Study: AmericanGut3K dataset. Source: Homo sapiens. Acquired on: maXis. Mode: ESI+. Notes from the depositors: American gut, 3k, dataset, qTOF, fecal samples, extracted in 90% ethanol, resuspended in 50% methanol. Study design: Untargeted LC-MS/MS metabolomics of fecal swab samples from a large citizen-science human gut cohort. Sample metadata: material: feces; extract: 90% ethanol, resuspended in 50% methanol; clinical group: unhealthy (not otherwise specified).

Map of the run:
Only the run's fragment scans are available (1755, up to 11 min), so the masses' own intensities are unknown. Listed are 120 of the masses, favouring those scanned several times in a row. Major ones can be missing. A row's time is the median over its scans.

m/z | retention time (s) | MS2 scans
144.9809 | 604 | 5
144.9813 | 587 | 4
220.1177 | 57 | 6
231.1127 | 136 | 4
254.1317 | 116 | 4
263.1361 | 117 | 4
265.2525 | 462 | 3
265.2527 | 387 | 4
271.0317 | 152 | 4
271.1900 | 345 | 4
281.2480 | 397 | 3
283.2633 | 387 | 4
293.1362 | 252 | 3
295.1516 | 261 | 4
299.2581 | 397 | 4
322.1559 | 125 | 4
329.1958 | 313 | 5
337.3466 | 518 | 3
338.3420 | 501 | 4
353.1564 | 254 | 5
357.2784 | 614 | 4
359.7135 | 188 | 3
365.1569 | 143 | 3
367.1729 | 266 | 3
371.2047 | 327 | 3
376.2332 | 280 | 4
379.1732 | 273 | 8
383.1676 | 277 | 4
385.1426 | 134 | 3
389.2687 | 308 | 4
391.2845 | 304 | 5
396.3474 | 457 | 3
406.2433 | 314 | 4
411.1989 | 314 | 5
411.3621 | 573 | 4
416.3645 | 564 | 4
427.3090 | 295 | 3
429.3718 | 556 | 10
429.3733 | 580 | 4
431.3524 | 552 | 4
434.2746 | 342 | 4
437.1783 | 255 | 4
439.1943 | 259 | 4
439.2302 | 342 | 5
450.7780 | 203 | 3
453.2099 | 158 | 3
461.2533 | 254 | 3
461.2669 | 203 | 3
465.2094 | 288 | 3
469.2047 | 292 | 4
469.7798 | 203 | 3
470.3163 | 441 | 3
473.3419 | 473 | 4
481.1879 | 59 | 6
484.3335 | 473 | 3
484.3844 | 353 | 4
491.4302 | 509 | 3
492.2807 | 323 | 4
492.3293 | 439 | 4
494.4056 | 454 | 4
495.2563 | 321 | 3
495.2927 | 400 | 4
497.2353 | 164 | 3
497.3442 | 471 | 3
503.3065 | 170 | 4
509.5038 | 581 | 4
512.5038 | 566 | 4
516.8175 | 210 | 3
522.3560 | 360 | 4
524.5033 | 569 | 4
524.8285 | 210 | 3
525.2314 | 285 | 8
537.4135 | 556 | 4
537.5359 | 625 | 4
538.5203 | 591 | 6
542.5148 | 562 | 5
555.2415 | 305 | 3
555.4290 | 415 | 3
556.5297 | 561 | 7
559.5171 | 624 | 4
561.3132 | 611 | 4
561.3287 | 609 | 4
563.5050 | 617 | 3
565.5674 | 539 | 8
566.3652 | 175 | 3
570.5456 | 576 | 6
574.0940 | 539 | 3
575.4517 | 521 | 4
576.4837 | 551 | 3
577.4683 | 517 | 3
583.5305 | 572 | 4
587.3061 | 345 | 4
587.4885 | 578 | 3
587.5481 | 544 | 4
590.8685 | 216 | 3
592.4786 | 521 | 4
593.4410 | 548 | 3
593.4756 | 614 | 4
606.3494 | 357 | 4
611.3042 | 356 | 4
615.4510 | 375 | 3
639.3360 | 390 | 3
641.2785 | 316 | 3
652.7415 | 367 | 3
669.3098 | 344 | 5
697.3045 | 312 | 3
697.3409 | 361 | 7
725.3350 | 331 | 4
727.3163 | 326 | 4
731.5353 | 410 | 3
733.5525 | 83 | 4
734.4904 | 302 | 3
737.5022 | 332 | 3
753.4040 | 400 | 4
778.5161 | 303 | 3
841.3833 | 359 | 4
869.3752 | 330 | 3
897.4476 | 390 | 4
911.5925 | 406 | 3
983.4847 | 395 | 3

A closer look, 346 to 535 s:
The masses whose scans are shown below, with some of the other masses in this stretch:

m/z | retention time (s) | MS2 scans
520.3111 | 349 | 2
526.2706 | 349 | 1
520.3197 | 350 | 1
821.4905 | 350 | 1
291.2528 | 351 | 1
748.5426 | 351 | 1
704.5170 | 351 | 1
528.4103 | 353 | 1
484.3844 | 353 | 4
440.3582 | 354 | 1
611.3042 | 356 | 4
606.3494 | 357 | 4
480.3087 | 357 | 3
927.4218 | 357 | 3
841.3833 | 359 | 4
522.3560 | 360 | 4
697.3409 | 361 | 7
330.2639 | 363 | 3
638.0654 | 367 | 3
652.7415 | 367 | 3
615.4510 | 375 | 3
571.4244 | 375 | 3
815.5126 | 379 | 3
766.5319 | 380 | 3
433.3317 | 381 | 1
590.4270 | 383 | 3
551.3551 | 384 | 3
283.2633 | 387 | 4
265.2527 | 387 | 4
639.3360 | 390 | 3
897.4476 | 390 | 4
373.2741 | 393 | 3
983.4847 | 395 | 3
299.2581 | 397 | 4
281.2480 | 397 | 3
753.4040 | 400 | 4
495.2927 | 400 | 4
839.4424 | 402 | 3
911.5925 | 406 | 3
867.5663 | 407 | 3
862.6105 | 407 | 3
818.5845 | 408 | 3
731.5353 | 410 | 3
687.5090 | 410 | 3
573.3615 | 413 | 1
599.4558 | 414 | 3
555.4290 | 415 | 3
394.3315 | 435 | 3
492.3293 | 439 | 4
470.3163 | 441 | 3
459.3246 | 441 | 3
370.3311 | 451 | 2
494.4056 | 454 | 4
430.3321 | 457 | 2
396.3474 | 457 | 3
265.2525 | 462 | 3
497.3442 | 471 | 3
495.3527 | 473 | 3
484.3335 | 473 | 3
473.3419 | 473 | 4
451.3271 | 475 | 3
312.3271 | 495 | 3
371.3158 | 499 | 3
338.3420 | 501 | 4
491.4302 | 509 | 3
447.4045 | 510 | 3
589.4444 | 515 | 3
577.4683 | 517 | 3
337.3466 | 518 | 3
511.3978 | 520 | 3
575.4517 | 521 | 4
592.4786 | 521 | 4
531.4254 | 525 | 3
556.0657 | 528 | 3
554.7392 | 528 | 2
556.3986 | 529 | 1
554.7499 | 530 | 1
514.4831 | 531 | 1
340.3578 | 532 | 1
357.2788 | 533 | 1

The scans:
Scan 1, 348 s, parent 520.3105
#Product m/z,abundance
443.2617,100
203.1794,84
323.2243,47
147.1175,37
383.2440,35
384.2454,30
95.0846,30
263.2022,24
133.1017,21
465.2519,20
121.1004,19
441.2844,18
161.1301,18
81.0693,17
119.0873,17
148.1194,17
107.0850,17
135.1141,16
Composition C25H46NO10+; not identified further. A better scan would help confirm this.
Peak formulas, by exact mass: 443.2617 = C23H39O8+ (loss of C2H7NO2); 441.2844 = C24H41O7+ (loss of CH5NO3); 383.2440 = C24H33NO3+•; 323.2243 = C22H29NO+•; 203.1794 = C15H23+; 121.1004 = C9H13+; 107.0850 = C8H11+; 95.0846 = C7H11+; 81.0693 = C6H9+

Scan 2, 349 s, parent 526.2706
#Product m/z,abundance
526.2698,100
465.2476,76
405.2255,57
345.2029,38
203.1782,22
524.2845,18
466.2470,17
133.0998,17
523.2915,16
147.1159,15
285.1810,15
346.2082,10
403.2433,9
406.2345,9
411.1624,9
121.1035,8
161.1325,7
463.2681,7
Losses from the precursor: C2H4O2 to 466.2470. By mass alone: 161.1325 C12H17+, 147.1159 C11H15+. No confident formula. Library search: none.

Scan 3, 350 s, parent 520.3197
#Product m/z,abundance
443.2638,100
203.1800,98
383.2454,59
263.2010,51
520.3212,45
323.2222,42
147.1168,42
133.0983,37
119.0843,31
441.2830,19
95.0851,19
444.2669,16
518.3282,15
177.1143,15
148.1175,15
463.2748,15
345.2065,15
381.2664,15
By mass alone: 147.1168 C11H15+, 119.0843 C9H11+, 95.0851 C7H11+. No confident formula. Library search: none.

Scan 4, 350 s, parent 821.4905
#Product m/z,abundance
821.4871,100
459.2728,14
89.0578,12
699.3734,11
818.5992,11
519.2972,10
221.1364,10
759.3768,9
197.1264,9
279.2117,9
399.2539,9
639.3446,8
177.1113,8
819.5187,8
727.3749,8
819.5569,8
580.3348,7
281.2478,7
Tentative composition C39H74NaO16+. This ion alone may not settle the call.

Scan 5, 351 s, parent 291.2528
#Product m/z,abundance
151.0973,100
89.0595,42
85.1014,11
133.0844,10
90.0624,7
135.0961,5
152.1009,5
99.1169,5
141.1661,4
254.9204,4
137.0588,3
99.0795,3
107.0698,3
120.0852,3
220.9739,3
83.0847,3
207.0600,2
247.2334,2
Composition C16H35O4+; not identified further. A better scan would help confirm this.

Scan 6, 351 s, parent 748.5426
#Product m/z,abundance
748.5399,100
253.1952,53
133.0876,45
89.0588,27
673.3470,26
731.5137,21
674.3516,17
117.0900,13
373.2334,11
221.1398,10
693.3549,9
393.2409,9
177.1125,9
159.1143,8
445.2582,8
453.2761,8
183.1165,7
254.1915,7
Tentative composition C36H78NO14+.
Peak formulas, by exact mass: 748.5399 = C36H78NO14+ precursor; 731.5137 = C36H75O14+ (loss of NH3); 393.2409 = C26H33O3+; 373.2334 = C23H33O4+; 253.1952 = C19H25+; 221.1398 = C13H19NO2+•; 183.1165 = C14H15+; 117.0900 = C6H13O2+; 89.0588 = C4H9O2+

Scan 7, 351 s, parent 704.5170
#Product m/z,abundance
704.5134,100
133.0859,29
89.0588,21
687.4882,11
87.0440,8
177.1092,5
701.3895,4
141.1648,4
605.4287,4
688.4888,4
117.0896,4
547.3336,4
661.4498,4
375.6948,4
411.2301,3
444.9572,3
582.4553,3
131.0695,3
Tentative composition C34H74NO13+.
Peak formulas, by exact mass: 704.5134 = C34H74NO13+ precursor; 687.4882 = C34H71O13+ (loss of NH3); 582.4553 = C30H64NO9+ (loss of C4H10O4); 131.0695 = C6H11O3+; 117.0896 = C6H13O2+; 89.0588 = C4H9O2+; 87.0440 = C4H7O2+
Structure candidates for C34H70O13 [M+NH4]+, most likely first: CCCCCCCCCCOCCOCCOCCOCCOCCOCCOCCOCCOCCOCCOCCOCCO: 10%; none of these: 90%

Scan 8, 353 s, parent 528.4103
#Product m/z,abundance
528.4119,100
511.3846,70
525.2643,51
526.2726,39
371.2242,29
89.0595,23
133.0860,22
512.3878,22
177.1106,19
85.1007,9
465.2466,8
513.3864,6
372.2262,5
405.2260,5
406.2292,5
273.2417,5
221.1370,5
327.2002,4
Likely formula C26H54O9 ([M+NH4]+, ion C26H58NO9+). Likely class: Organooxygen compounds.
Peak formulas, by exact mass: 528.4119 = C26H58NO9+ precursor; 511.3846 = C26H55O9+ (loss of NH3); 371.2242 = C16H35O9+ (loss of C10H23N); 327.2002 = C14H31O8+; 273.2417 = C16H33O3+; 221.1370 = C10H21O5+; 89.0595 = C4H9O2+; 85.1007 = C6H13+
Structure candidates for C26H54O9 [M+NH4]+, most likely first: CCCCCCCCCCOCCOCCOCCOCCOCCOCCOCCOCCO: 45%; CC(C)CCCCCCCOCCOCCOCCOCCOCCOCCOCCOCCO: 5%; CCCCCC(CCC)COCCOCCOCCOCCOCCOCCOCCOCCO: 4%; none of these: 46%

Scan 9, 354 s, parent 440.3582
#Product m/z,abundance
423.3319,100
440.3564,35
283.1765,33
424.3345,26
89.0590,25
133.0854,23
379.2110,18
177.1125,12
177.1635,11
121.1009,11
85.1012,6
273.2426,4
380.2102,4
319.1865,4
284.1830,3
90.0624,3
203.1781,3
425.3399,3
Likely formula C22H46O7 ([M+NH4]+, ion C22H50NO7+). Likely class: Organooxygen compounds. A better scan would help confirm this.
Peak formulas, by exact mass: 440.3564 = C22H50NO7+ precursor; 423.3319 = C22H47O7+ (loss of NH3); 177.1635 = C13H21+; 121.1009 = C9H13+; 89.0590 = C4H9O2+; 85.1012 = C6H13+
Structure candidates for C22H46O7 [M+NH4]+, most likely first: CCCCCCCCCCOCCOCCOCCOCCOCCOCCO: 37%; CCCCCCCCC(C)OCCOCCOCCOCCOCCOCCO (in silico): 4%; CCCCCC(CCC)COCCOCCOCCOCCOCCOCCO: 4%; none of these: 55%

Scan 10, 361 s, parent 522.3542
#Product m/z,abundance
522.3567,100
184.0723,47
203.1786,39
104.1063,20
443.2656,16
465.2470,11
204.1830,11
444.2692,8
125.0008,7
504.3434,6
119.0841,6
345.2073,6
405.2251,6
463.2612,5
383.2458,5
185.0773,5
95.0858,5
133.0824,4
LPC 18:1, C26H52NO7P, [M+H]+; lysophosphatidylcholine by its class-specific fragments.
Peak formulas, by exact mass: 522.3567 = C26H53NO7P+ precursor; 504.3434 = C26H51NO6P+ (loss of H2O); 203.1786 = C15H23+; 184.0723 = C5H15NO4P+; 119.0841 = C9H11+; 104.1063 = C5H14NO+; 95.0858 = C7H11+

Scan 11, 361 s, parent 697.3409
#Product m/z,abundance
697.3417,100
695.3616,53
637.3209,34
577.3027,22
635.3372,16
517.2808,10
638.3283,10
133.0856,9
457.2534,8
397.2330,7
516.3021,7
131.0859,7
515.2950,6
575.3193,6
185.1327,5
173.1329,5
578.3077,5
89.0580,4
Tentative composition C33H54NaO14+. A better scan would help confirm this.
Peak formulas, by exact mass: 697.3417 = C33H54NaO14+ precursor; 637.3209 = C33H49O12+; 635.3372 = C32H52NaO11+ (loss of CH2O3); 517.2808 = C22H45O13+ (loss of C11H9NaO); 516.3021 = C28H45NaO7+•; 457.2534 = C25H38NaO6+; 397.2330 = C23H34NaO4+; 185.1327 = C14H17+; 131.0859 = C10H11+

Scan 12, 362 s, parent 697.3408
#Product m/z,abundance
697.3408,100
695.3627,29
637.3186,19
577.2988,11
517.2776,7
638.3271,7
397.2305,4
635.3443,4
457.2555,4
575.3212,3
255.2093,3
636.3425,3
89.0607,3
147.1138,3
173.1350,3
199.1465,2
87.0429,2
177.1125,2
Tentative composition C33H54NaO14+. A better scan would help confirm this.
Peak formulas, by exact mass: 697.3408 = C33H54NaO14+ precursor; 636.3425 = C32H53NaO11+•; 517.2776 = C27H42NaO8+ (loss of C6H12O6); 457.2555 = C25H38NaO6+; 255.2093 = C19H27+; 199.1465 = C15H19+; 87.0429 = C4H7O2+

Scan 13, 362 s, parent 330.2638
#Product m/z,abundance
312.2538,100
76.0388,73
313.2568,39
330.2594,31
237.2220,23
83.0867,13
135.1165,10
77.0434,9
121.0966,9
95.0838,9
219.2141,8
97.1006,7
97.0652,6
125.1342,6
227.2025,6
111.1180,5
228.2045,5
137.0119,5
[M+H]+ of C18H35NO4; a weak lead is 3-hydroxyhexadecanoyl glycine, CCCCCCCCCCCCCC(O)CC(=O)NCC(=O)O or something close to it. A better scan would help confirm this.
Peak formulas, by exact mass: 330.2594 = C18H36NO4+ precursor; 312.2538 = C18H34NO3+ (loss of H2O); 135.1165 = C10H15+; 97.1006 = C7H13+; 97.0652 = C6H9O+; 76.0388 = C2H6NO2+
Structure candidates for C18H35NO4 [M+H]+, most likely first: 3-hydroxyhexadecanoyl glycine, CCCCCCCCCCCCCC(O)CC(=O)NCC(=O)O: 19%; none of these: 81%

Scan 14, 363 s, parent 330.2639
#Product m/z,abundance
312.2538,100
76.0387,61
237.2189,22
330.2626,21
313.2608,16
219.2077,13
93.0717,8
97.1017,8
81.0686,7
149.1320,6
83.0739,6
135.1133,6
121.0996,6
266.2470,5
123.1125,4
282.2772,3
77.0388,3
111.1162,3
[M+H]+, C18H35NO4, CCCCCCCCCCCCCC(O)CC(=O)NCC(=O)O, 3-hydroxyhexadecanoyl glycine [level 2] Chain isomers are possible.
Peak formulas, by exact mass: 330.2626 = C18H36NO4+ precursor; 312.2538 = C18H34NO3+ (loss of H2O); 266.2470 = C17H32NO+ (loss of CH2O2 + H2O); 237.2189 = C16H29O+ (loss of C2H7NO3); 149.1320 = C11H17+; 111.1162 = C8H15+; 97.1017 = C7H13+; 81.0686 = C6H9+; 77.0388 = C6H5+; 76.0387 = C2H6NO2+

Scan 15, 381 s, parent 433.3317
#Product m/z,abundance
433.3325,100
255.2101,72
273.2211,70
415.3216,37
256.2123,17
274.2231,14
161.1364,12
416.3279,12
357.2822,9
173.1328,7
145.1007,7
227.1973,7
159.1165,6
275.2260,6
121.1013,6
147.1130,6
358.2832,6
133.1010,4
Likely formula C27H44O4 ([M+H]+, ion C27H45O4+).
Peak formulas, by exact mass: 433.3325 = C27H45O4+ precursor; 273.2211 = C19H29O+ (loss of C8H16O3); 255.2101 = C19H27+ (loss of C8H18O4); 173.1328 = C13H17+; 159.1165 = C12H15+; 145.1007 = C11H13+; 121.1013 = C9H13+

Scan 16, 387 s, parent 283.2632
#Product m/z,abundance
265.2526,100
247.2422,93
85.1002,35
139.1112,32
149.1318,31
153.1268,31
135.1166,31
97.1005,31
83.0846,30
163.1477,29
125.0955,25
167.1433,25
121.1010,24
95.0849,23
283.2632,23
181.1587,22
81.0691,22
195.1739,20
Composition C18H35O2+; not identified further.
Peak formulas, by exact mass: 283.2632 = C18H35O2+ precursor; 265.2526 = C18H33O+ (loss of H2O); 247.2422 = C18H31+ (loss of 2 H2O); 195.1739 = C13H23O+ (loss of C5H12O); 181.1587 = C12H21O+ (loss of C6H14O); 167.1433 = C11H19O+ (loss of C7H16O); 153.1268 = C10H17O+ (loss of C8H18O); 149.1318 = C11H17+; 139.1112 = C9H15O+ (loss of C9H20O); 135.1166 = C10H15+; 125.0955 = C8H13O+ (loss of C10H22O); 121.1010 = C9H13+; 97.1005 = C7H13+ (loss of C11H22O2); 95.0849 = C7H11+ (loss of C11H24O2); 85.1002 = C6H13+ (loss of C12H22O2); 83.0846 = C6H11+; 81.0691 = C6H9+

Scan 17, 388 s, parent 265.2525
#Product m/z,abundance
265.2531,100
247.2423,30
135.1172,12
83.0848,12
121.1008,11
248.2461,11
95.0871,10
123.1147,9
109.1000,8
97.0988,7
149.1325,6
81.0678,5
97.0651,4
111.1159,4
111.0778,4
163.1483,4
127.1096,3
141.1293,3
Composition C18H33O+; not identified further. Likely class: Fatty Acyls.
Peak formulas, by exact mass: 265.2531 = C18H33O+ precursor; 247.2423 = C18H31+ (loss of H2O); 163.1483 = C12H19+ (loss of C6H14O); 149.1325 = C11H17+ (loss of C7H16O); 135.1172 = C10H15+ (loss of C8H18O); 121.1008 = C9H13+ (loss of C9H20O); 111.1159 = C8H15+ (loss of C10H18O); 109.1000 = C8H13+ (loss of C10H20O); 97.0651 = C6H9O+ (loss of C12H24); 83.0848 = C6H11+ (loss of C12H22O)

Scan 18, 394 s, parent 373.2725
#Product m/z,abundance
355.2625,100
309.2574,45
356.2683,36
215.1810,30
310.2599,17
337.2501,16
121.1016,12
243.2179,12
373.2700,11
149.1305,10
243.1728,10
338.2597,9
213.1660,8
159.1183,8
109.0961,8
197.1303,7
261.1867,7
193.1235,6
Composition C24H37O3+; not identified further.
Peak formulas, by exact mass: 373.2700 = C24H37O3+ precursor; 355.2625 = C24H35O2+ (loss of H2O); 337.2501 = C24H33O+ (loss of 2 H2O); 309.2574 = C23H33+ (loss of CH2O2 + H2O); 243.1728 = C17H23O+ (loss of C7H14O2); 197.1303 = C15H17+ (loss of C9H20O3); 121.1016 = C9H13+

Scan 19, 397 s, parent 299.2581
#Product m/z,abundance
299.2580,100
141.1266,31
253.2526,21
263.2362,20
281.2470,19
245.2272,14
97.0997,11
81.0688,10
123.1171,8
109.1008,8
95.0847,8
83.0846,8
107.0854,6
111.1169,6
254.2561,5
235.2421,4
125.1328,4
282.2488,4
Composition C18H35O3+; not identified further. Likely class: Fatty Acyls.
Peak formulas, by exact mass: 299.2580 = C18H35O3+ precursor; 281.2470 = C18H33O2+ (loss of H2O); 263.2362 = C18H31O+ (loss of 2 H2O); 253.2526 = C17H33O+ (loss of CH2O2); 235.2421 = C17H31+ (loss of CH2O2 + H2O); 141.1266 = C9H17O+ (loss of C9H18O2); 125.1328 = C9H17+ (loss of C9H18O3); 123.1171 = C9H15+ (loss of C9H20O3); 111.1169 = C8H15+ (loss of C10H20O3); 109.1008 = C8H13+ (loss of C10H22O3); 107.0854 = C8H11+; 97.0997 = C7H13+; 95.0847 = C7H11+; 83.0846 = C6H11+; 81.0688 = C6H9+

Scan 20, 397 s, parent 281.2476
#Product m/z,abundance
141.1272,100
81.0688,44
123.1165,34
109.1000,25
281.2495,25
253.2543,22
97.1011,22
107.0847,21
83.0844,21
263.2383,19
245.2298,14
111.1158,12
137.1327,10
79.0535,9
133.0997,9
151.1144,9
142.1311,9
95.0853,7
Composition C18H33O2+; not identified further.
Peak formulas, by exact mass: 281.2495 = C18H33O2+ precursor; 141.1272 = C9H17O+ (loss of C9H16O); 137.1327 = C10H17+ (loss of C8H16O2); 123.1165 = C9H15+ (loss of C9H18O2); 111.1158 = C8H15+ (loss of C10H18O2); 109.1000 = C8H13+ (loss of C10H20O2); 107.0847 = C8H11+ (loss of C10H22O2); 97.1011 = C7H13+ (loss of C11H20O2); 95.0853 = C7H11+ (loss of C11H22O2); 83.0844 = C6H11+ (loss of C12H22O2); 81.0688 = C6H9+; 79.0535 = C6H7+

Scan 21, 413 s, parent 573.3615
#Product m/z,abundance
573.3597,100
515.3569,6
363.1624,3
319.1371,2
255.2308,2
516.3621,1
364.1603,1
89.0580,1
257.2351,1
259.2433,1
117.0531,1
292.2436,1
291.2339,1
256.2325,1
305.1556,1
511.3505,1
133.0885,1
Likely formula C28H54O10 ([M+Na]+, ion C28H54NaO10+).
Peak formulas, by exact mass: 573.3597 = C28H54NaO10+ precursor; 515.3569 = C28H51O8+; 319.1371 = C14H23O8+; 305.1556 = C12H26NaO7+; 255.2308 = C16H31O2+; 117.0531 = C5H9O3+
Structure candidates for C28H54O10 [M+Na]+, most likely first: CCCCCCCCCCCCCC(=O)OCCOCCOCCOCCOCCOCCOCC(=O)O (in silico): 22%; none of these: 78%

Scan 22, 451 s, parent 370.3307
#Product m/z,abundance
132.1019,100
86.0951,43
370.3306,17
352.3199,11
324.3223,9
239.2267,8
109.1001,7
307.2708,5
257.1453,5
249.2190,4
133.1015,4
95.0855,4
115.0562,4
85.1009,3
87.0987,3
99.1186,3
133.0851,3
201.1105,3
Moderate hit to Leu-C16:0, CCCCCCCCCCCCCCCC(=O)NC(CC(C)C)C(=O)O; C22H43NO3 as [M+H]+. The formula is firmer than the structure. Chain, branch and double-bond positions are not determined.
Peak formulas, by exact mass: 370.3306 = C22H44NO3+ precursor; 352.3199 = C22H42NO2+ (loss of H2O); 132.1019 = C6H14NO2+; 109.1001 = C8H13+; 95.0855 = C7H11+; 86.0951 = C5H12N+; 85.1009 = C6H13+

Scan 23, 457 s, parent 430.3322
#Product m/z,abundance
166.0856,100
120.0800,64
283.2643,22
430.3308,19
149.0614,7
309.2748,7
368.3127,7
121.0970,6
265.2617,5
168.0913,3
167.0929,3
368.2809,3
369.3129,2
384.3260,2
C27H43NO3, [M+H]+: FA 18:1 amide of phenylalanine or an isomer (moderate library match). Double-bond position and branching are not determined.
Peak formulas, by exact mass: 430.3308 = C27H44NO3+ precursor; 384.3260 = C26H42NO+ (loss of CH2O2); 166.0856 = C9H12NO2+; 120.0800 = C8H10N+

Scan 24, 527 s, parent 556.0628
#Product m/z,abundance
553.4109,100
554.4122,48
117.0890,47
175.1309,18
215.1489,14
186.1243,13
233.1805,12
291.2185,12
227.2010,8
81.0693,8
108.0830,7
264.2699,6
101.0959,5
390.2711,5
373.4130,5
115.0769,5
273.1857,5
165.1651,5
By mass alone: 101.0959 C6H13O+, 81.0693 C6H9+. No confident formula. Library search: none.

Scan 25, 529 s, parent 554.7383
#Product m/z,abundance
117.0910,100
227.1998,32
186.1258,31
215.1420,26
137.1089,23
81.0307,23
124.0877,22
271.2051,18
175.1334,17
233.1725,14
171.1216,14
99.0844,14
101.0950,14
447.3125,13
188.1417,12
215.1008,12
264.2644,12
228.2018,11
By mass alone: 117.0910 C6H13O2+. No confident formula. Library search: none.

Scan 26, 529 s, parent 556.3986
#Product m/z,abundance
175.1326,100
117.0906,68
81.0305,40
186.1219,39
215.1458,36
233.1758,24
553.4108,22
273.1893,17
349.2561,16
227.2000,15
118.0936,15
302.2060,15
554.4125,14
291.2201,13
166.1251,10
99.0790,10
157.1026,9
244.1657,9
Tentative composition C34H54NO5+. A better scan would help confirm this.

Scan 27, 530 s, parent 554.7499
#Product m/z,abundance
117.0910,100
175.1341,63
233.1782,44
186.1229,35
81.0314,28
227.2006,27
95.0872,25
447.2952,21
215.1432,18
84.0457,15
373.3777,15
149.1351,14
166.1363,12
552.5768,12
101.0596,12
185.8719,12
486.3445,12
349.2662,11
By mass alone: 117.0910 C6H13O2+, 101.0596 C5H9O2+. No confident formula. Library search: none.

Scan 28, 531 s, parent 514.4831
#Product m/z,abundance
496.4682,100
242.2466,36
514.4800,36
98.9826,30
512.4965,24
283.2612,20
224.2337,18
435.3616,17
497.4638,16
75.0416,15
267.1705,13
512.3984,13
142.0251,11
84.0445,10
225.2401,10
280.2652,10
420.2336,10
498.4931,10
Composition C31H64NO4+; not identified further.
Peak formulas, by exact mass: 514.4800 = C31H64NO4+ precursor; 496.4682 = C31H62NO3+ (loss of H2O); 283.2612 = C18H35O2+; 242.2466 = C15H32NO+; 84.0445 = C4H6NO+

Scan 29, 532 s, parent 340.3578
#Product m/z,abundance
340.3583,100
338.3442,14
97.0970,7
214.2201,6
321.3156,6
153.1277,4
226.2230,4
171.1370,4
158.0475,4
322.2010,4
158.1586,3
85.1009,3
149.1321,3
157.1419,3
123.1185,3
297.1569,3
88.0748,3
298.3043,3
Composition C22H46NO+; not identified further. A better scan would help confirm this.

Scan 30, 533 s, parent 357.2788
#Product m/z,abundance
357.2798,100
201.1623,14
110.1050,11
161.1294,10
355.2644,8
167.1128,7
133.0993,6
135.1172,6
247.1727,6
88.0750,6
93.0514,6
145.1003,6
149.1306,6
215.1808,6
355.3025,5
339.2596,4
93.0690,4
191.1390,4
Tentative composition C24H37O2+.

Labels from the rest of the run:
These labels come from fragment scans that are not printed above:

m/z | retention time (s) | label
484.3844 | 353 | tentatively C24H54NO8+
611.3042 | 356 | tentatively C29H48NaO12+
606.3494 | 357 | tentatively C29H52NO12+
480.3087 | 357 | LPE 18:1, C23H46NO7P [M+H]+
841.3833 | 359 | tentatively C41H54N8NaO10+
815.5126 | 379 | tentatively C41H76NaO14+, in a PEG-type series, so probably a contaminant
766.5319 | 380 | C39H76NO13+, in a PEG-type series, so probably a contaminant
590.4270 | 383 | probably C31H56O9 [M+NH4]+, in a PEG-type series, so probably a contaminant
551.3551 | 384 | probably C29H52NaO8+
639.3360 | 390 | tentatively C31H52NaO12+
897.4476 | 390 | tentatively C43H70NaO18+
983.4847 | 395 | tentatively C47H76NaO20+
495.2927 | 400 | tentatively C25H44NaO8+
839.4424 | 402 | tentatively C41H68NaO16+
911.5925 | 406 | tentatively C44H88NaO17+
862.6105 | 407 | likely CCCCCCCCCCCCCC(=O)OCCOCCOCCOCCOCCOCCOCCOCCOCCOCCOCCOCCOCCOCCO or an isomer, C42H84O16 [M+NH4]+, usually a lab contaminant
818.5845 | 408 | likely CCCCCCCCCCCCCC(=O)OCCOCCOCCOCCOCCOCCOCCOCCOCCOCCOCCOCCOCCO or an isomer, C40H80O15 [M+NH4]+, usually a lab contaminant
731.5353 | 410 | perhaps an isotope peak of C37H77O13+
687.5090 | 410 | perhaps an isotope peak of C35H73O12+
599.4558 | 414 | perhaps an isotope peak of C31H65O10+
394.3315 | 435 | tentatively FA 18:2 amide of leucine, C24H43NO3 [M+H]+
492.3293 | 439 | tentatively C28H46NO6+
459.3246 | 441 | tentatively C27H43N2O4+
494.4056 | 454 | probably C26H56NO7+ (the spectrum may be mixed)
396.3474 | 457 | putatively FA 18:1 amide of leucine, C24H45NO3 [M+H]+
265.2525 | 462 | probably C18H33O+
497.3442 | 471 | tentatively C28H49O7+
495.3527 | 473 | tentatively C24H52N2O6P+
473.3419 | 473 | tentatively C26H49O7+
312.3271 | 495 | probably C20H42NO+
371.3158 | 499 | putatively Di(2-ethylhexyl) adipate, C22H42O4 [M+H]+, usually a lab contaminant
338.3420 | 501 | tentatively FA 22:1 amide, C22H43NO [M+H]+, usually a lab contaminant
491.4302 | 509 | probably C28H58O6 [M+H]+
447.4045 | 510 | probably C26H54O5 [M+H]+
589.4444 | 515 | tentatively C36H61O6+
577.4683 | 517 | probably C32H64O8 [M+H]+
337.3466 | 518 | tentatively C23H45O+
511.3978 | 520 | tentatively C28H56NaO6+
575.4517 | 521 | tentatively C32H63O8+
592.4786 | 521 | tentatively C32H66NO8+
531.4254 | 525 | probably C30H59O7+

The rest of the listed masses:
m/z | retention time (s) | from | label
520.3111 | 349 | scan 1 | probably C25H46NO10+
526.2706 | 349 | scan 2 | no label
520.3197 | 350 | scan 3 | no label
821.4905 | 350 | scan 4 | tentatively C39H74NaO16+
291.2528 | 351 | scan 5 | probably C16H35O4+
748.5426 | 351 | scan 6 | tentatively C36H78NO14+
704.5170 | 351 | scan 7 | tentatively C34H74NO13+
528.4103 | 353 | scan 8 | probably C26H54O9 [M+NH4]+
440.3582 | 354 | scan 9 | probably C22H46O7 [M+NH4]+
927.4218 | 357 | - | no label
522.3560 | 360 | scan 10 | LPC 18:1, C26H52NO7P [M+H]+
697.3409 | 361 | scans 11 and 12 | tentatively C33H54NaO14+
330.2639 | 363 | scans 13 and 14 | putatively 3-hydroxyhexadecanoyl glycine or an isomer, C18H35NO4 [M+H]+
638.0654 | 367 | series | likely an ethoxylated polymer, one of a series 44.026 Da apart in neutral mass
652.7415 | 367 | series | likely an ethoxylated polymer, one of a series 44.026 Da apart in neutral mass
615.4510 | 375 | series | likely an ethoxylated polymer, one of a series 44.026 Da apart in neutral mass
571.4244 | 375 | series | likely an ethoxylated polymer, one of a series 44.026 Da apart in neutral mass
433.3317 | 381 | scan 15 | probably C27H44O4 [M+H]+
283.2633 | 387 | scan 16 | C18H35O2+
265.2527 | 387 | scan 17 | C18H33O+
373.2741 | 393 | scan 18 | C24H37O3+
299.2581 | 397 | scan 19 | C18H35O3+
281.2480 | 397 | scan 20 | C18H33O2+
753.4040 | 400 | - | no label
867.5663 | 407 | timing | probably [M+Na]+ of the molecule that gives 862.6105 (C42H84O16), usually a lab contaminant
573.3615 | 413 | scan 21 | probably C28H54O10 [M+Na]+
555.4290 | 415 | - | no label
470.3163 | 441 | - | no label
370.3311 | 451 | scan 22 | tentatively Leu-C16:0 or an isomer, C22H43NO3 [M+H]+
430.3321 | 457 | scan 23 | tentatively FA 18:1 amide of phenylalanine or an isomer, C27H43NO3 [M+H]+
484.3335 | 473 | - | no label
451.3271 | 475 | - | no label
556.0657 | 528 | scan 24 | no label
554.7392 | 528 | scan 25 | no label
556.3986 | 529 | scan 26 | tentatively C34H54NO5+
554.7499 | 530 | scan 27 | no label
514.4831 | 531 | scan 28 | C31H64NO4+
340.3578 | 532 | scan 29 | probably C22H46NO+
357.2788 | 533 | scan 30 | tentatively C24H37O2+

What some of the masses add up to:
- At 407 s, 2 masses probably come from one molecule, likely CCCCCCCCCCCCCC(=O)OCCOCCOCCOCCOCCOCCOCCOCCOCCOCCOCCOCCOCCOCCO or an isomer (C42H84O16), usually a lab contaminant: 862.6105 [M+NH4]+ and 867.5663 [M+Na]+.